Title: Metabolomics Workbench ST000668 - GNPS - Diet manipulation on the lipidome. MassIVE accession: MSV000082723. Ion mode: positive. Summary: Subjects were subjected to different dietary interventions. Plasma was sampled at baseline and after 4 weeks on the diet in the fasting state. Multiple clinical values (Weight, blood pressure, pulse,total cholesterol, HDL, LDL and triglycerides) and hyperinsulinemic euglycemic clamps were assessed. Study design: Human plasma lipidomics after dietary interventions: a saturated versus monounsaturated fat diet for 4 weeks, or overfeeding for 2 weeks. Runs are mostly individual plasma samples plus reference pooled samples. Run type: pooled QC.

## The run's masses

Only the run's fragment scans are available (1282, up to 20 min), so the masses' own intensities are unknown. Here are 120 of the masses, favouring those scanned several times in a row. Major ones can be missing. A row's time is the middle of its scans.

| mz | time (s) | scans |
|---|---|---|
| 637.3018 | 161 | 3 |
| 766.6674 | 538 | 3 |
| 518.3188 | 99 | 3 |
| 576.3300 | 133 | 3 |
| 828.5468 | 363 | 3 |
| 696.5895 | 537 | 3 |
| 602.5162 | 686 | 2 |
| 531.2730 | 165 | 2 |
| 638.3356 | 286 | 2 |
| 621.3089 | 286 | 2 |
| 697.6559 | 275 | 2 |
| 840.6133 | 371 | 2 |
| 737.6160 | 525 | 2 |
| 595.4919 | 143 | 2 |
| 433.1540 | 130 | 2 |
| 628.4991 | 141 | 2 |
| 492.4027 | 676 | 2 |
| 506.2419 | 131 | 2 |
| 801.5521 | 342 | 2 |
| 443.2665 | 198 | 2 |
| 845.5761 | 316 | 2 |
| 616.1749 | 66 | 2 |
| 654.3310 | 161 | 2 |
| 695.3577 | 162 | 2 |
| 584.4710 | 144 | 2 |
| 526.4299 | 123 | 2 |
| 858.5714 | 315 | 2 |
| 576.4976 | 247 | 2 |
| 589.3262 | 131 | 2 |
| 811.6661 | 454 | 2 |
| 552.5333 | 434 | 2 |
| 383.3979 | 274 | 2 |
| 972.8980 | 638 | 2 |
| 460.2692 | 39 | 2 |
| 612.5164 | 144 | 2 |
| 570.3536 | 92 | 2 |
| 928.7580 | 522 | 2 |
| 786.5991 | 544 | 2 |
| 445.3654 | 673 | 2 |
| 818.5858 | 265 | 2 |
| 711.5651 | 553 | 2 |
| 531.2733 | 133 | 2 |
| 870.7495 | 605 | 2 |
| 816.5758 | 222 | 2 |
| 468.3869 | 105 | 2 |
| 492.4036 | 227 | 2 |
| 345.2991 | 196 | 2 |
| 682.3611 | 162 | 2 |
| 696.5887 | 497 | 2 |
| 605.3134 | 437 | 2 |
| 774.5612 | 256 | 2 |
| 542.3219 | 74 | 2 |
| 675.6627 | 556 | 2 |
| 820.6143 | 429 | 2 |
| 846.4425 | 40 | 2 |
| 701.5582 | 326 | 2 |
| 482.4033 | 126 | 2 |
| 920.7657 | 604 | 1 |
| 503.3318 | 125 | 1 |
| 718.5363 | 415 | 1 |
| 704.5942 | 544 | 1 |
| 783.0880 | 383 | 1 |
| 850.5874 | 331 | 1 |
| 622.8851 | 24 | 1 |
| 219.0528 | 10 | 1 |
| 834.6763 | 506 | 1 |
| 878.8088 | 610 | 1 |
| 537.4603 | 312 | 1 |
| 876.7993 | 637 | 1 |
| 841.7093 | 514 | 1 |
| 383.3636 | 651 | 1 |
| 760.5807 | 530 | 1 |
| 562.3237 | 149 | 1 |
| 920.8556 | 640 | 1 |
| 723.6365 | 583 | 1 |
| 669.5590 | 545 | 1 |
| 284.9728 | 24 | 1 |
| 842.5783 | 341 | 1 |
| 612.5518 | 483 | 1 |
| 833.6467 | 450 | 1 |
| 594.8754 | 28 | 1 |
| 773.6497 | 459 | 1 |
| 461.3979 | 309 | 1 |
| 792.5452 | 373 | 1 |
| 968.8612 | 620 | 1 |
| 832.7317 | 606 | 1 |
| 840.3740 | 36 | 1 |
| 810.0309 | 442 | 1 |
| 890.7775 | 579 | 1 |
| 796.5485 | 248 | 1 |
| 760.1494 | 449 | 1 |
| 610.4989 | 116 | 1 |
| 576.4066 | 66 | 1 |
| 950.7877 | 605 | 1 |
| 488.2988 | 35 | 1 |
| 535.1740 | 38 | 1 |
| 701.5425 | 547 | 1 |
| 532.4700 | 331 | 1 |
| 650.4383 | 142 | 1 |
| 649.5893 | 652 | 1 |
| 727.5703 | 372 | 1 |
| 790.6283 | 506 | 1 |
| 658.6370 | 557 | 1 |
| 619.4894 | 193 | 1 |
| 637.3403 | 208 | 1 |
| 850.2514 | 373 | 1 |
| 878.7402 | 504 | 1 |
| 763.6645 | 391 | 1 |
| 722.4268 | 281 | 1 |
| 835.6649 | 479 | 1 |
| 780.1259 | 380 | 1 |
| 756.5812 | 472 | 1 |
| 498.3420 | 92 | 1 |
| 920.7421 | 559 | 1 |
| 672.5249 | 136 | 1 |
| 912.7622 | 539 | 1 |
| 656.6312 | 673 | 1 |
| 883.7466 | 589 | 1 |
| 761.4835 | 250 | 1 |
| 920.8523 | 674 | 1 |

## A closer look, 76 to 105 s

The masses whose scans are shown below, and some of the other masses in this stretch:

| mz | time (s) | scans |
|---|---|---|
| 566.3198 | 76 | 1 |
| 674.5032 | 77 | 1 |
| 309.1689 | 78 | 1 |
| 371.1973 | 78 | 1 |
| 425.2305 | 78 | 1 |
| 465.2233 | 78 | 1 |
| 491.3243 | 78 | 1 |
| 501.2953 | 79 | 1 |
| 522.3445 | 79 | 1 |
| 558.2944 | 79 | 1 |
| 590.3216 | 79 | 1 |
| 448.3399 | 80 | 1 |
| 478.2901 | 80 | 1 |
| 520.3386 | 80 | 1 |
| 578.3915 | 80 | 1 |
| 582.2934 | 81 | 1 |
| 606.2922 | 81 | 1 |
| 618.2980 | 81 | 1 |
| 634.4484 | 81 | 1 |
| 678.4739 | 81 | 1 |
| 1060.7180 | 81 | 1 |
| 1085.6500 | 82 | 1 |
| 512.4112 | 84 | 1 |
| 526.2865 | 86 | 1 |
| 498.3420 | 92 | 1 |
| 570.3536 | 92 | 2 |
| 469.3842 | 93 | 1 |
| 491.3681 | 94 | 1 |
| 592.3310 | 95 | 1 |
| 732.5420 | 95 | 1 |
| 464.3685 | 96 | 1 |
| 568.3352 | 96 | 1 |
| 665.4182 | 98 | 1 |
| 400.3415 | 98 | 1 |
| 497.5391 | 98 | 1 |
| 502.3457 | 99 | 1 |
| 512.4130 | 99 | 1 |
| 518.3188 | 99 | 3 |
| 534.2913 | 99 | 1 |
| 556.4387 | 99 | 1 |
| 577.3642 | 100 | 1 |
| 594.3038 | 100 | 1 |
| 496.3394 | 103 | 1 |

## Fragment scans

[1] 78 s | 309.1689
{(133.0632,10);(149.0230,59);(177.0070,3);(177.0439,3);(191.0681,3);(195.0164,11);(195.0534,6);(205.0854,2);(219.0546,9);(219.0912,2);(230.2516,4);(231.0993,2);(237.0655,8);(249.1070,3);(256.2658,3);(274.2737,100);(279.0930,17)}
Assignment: Ion formula probably C17H25O5+. Some main peaks are unassigned, so the spectrum may be mixed.

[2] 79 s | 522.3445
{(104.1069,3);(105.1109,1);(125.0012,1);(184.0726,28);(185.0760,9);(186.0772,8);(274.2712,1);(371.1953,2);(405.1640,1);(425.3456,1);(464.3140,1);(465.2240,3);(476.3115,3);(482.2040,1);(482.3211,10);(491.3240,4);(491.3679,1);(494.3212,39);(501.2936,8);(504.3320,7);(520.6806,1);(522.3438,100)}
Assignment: Neutral losses: H2O to 504.3320. Fragments with one fitting formula: 104.1069 C5H14NO+. Tentative formulas, best first: C29H48NO7+ 0.34.

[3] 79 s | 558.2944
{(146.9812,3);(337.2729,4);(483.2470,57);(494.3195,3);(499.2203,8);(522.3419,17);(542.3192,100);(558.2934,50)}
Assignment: Ion formula C26H50KNO7P+; adduct and structure open. Another ion of the same compound would help confirm this. Some main peaks are unassigned, so the spectrum may be mixed.

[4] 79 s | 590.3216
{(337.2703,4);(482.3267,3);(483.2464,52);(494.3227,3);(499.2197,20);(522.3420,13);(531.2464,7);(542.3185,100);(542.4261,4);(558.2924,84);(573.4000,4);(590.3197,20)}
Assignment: Ion formula probably C30H50NNaO7P+. Likely class: Glycerophospholipids. This scan alone may not settle the call.
Peak assignments: m/z 531.2464 C27H41NaO7P+ loss of C3H9N | m/z 558.2924 C29H46NNaO6P+ loss of CH4O | m/z 590.3197 C30H50NNaO7P+ (precursor)

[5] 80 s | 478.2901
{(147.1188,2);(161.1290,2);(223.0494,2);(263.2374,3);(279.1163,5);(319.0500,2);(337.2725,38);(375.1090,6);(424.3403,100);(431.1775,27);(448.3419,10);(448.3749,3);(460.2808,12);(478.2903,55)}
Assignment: lysophosphatidylethanolamine; LPE 18:2; C23H44NO7P; [M+H]+.
Peak assignments: m/z 337.2725 C21H37O3+ | m/z 460.2808 C23H43NO6P+ loss of H2O | m/z 478.2903 C23H45NO7P+ (precursor)

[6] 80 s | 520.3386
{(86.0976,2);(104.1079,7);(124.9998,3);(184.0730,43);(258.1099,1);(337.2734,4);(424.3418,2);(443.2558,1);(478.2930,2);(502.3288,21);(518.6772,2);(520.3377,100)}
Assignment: Level 3: LPC 18:2 | C26H50NO7P | [M+H]+.
Peak assignments: m/z 86.0976 C5H12N+ | m/z 104.1079 C5H14NO+ | m/z 124.9998 C2H6O4P+ | m/z 184.0730 C5H15NO4P+ | m/z 337.2734 C21H37O3+ | m/z 424.3418 C25H46NO4+ loss of CH5O3P | m/z 478.2930 C23H45NO7P+ loss of C3H6 | m/z 502.3288 C26H49NO6P+ loss of H2O | m/z 520.3377 C26H51NO7P+ (precursor)

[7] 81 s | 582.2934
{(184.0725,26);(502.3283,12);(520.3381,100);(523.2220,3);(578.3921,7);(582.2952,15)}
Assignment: Ion formula probably C28H50KNO7P+. Another ion of the same compound would help confirm this. Some main peaks are unassigned, so the spectrum may be mixed.

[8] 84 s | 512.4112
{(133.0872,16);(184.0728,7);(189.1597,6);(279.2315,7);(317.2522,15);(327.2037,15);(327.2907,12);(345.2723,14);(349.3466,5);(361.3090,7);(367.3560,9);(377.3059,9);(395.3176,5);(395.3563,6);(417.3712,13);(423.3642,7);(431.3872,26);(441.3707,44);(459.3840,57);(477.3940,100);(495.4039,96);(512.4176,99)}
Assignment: Tentative formulas, best first: C33H54NO3+ 0.14.

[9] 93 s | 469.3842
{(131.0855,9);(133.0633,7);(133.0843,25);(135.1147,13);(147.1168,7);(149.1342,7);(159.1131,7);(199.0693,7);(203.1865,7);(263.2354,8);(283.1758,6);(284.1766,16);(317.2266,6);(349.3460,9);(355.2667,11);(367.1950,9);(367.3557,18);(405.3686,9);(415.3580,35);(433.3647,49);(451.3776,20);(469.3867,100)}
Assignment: Ion formula probably C28H53O5+. This scan alone may not settle the call.
Peak assignments: m/z 131.0855 C10H11+ | m/z 133.0633 C9H9O+ | m/z 147.1168 C11H15+ | m/z 263.2354 C18H31O+ | m/z 349.3460 C24H45O+ | m/z 367.3557 C24H47O2+ | m/z 405.3686 C27H49O2+ loss of CH2O2 + H2O | m/z 415.3580 C28H47O2+ loss of 3 H2O | m/z 433.3647 C28H49O3+ loss of 2 H2O | m/z 451.3776 C28H51O4+ loss of H2O | m/z 469.3867 C28H53O5+ (precursor)

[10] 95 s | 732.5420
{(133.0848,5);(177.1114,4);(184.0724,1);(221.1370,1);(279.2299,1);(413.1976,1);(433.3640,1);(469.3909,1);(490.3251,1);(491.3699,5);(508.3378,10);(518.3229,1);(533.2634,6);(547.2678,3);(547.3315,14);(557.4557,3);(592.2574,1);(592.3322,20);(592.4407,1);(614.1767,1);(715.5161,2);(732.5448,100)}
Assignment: Ion formula probably C36H78NO13+. This scan alone may not settle the call.

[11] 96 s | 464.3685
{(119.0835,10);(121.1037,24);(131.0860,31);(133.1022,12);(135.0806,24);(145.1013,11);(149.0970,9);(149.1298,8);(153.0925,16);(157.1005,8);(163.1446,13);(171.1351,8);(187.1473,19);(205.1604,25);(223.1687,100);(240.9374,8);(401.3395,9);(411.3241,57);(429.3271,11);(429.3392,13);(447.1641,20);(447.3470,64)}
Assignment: Likely formula C28H46O4 ([M+NH4]+, ion C28H50NO4+).
Peak assignments: m/z 131.0860 C10H11+ | m/z 133.1022 C10H13+ | m/z 135.0806 C9H11O+ | m/z 145.1013 C11H13+ | m/z 149.0970 C10H13O+ | m/z 157.1005 C12H13+ | m/z 187.1473 C14H19+ | m/z 223.1687 C14H23O2+ | m/z 401.3395 C27H45O2+ loss of CH5NO2 | m/z 411.3241 C28H43O2+ loss of 2 H2O + NH3 | m/z 429.3392 C28H45O3+ loss of H2O + NH3 | m/z 447.3470 C28H47O4+ loss of NH3

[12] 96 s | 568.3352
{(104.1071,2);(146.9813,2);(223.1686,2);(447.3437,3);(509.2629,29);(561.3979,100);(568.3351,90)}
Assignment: Ion formula C28H52NNaO7P+; adduct and structure open.

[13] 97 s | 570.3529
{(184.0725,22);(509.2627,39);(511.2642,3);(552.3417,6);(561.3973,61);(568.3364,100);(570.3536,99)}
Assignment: Ion formula probably C30H53NO7P+.

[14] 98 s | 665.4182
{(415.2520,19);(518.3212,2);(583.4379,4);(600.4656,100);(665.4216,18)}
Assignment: Ion formula probably C32H66KO11+. Another ion of the same compound would help confirm this. Some main peaks are unassigned, so the spectrum may be mixed.

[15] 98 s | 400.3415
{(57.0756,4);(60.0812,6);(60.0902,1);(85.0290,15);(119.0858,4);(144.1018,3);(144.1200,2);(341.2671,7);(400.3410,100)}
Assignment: Lipid: CAR 16:0 (C23H45NO4, [M+H]+).
Peak assignments: m/z 60.0812 C3H10N+ | m/z 85.0290 C4H5O2+ | m/z 119.0858 C9H11+ | m/z 144.1018 C7H14NO2+ | m/z 341.2671 C20H37O4+ loss of C3H9N | m/z 400.3410 C23H46NO4+ (precursor)

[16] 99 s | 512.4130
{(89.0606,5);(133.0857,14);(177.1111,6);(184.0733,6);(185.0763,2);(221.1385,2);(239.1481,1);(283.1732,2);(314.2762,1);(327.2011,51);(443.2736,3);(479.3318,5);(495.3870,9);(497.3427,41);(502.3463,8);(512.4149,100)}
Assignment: Likely formula C26H54O8 ([M+NH4]+, ion C26H58NO8+). Likely class: Organooxygen compounds.
Structure candidates for C26H54O8 [M+NH4]+, most likely first: Dodecylheptaglycol, CCCCCCCCCCCCOCCOCCOCCOCCOCCOCCOCCO, p=0.18 | CCCCCCCCCCC(C)OCCOCCOCCOCCOCCOCCOCCO (in silico), p=0.03 | other, p=0.79
Peak assignments: m/z 89.0606 C4H9O2+ | m/z 133.0857 C6H13O3+ | m/z 177.1111 C8H17O4+ | m/z 327.2011 C14H31O8+ | m/z 495.3870 C26H55O8+ loss of NH3 | m/z 512.4149 C26H58NO8+ (precursor)

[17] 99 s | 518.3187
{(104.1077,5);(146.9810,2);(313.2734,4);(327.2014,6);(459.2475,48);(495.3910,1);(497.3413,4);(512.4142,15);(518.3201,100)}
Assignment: Probably LPC 16:0, C24H50NO7P, as [M+Na]+.
Peak assignments: m/z 104.1077 C5H14NO+ | m/z 146.9810 C2H5NaO4P+ | m/z 313.2734 C19H37O3+ | m/z 459.2475 C21H41NaO7P+ loss of C3H9N | m/z 518.3201 C24H50NNaO7P+ (precursor)

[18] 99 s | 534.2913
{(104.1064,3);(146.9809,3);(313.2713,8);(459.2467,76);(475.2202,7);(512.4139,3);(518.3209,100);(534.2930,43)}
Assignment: Appears at about the same time as scan 17, and the two masses fit one molecule, C24H50NO7P, as [M+Na]+ there and [M+K]+ here. The ion is then C24H50KNO7P+.

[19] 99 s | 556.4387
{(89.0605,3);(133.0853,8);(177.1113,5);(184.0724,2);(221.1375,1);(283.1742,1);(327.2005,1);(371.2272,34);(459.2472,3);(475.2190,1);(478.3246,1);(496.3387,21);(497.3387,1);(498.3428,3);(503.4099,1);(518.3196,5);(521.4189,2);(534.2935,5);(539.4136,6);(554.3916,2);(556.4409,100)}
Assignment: [M+NH4]+ of C28H58O9; a weak lead is Octaethylene glycol monododecyl ether, CCCCCCCCCCCCOCCOCCOCCOCCOCCOCCOCCOCCO or something close to it. Likely class: Organooxygen compounds.
Peak assignments: m/z 89.0605 C4H9O2+ | m/z 133.0853 C6H13O3+ | m/z 177.1113 C8H17O4+ | m/z 327.2005 C14H31O8+ | m/z 371.2272 C16H35O9+ | m/z 539.4136 C28H59O9+ loss of NH3 | m/z 556.4409 C28H62NO9+ (precursor)

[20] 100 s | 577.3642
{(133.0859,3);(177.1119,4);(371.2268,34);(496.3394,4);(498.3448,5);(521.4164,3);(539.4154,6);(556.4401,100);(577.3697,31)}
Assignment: Elutes with scan 19, and the two masses fit one molecule, C28H58O9, as [M+NH4]+ there and [M+K]+ here. The ion is then C28H58KO9+.

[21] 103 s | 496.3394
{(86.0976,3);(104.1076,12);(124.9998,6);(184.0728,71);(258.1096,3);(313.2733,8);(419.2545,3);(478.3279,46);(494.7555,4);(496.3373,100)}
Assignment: Elutes with scan 17, and together they fit one molecule, C24H50NO7P, as [M+Na]+ there and [M+H]+ here. [M+H]+ of LPC 16:0, C24H50NO7P (rule-based lipid annotation).
Peak assignments: m/z 86.0976 C5H12N+ | m/z 104.1076 C5H14NO+ | m/z 124.9998 C2H6O4P+ | m/z 184.0728 C5H15NO4P+ | m/z 258.1096 C8H21NO6P+ | m/z 313.2733 C19H37O3+ | m/z 478.3279 C24H49NO6P+ loss of H2O | m/z 496.3373 C24H51NO7P+ (precursor)

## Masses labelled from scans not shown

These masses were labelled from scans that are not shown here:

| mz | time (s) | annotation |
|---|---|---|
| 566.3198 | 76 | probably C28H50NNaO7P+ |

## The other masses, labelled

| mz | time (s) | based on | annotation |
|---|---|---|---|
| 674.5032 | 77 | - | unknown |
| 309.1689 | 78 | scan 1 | tentatively C17H25O5+ (the spectrum may be mixed) |
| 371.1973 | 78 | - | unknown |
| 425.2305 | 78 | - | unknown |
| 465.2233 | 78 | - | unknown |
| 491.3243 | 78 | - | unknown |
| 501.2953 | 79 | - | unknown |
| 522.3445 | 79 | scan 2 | unknown |
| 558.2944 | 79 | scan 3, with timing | probably [M+K]+ of the molecule that gives 520.3386 (LPC 18:2) |
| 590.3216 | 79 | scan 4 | tentatively C30H50NNaO7P+ |
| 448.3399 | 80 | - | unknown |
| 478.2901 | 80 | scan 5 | LPE 18:2, C23H44NO7P [M+H]+ |
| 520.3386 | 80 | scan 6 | LPC 18:2, C26H50NO7P [M+H]+ |
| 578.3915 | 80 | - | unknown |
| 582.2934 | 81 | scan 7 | tentatively C28H50KNO7P+ (the spectrum may be mixed) |
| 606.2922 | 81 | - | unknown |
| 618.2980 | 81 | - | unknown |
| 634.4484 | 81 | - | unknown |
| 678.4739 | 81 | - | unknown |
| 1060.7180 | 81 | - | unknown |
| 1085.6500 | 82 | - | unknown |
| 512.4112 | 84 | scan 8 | unknown |
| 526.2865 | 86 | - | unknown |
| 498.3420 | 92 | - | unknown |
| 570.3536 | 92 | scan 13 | tentatively C30H53NO7P+ |
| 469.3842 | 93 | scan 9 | tentatively C28H53O5+ |
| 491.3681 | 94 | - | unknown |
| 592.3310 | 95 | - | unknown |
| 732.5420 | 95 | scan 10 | tentatively C36H78NO13+ |
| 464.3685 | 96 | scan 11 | probably C28H46O4 [M+NH4]+ |
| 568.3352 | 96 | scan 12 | probably C28H52NNaO7P+ |
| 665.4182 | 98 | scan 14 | tentatively C32H66KO11+ (the spectrum may be mixed) |
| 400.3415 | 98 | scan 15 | CAR 16:0, C23H45NO4 [M+H]+ |
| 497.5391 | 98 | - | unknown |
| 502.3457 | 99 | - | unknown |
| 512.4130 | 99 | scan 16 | probably C26H54O8 [M+NH4]+ |
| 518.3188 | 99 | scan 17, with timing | probably [M+Na]+ of the molecule that gives 496.3394 (LPC 16:0) |
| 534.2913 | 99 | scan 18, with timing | probably [M+K]+ of the molecule that gives 496.3394 (LPC 16:0) |
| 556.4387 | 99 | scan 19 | tentatively Octaethylene glycol monododecyl ether or an isomer, C28H58O9 [M+NH4]+, usually a lab contaminant |
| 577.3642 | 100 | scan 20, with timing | probably [M+K]+ of the molecule that gives 556.4387 (tentatively Octaethylene glycol monododecyl ether or an isomer), usually a lab contaminant |
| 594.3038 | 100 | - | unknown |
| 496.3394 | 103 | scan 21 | LPC 16:0, C24H50NO7P [M+H]+ |

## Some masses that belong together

- At 80 s, 2 masses probably come from one molecule, LPC 18:2 (C26H50NO7P): 520.3386 [M+H]+ and 558.2944 [M+K]+.
- At 99 s, 2 masses probably come from one molecule, tentatively Octaethylene glycol monododecyl ether or an isomer (C28H58O9), usually a lab contaminant: 556.4387 [M+NH4]+ and 577.3642 [M+K]+.
- At 103 s, 3 masses probably come from one molecule, LPC 16:0 (C24H50NO7P): 496.3394 [M+H]+, 518.3188 [M+Na]+ and 534.2913 [M+K]+.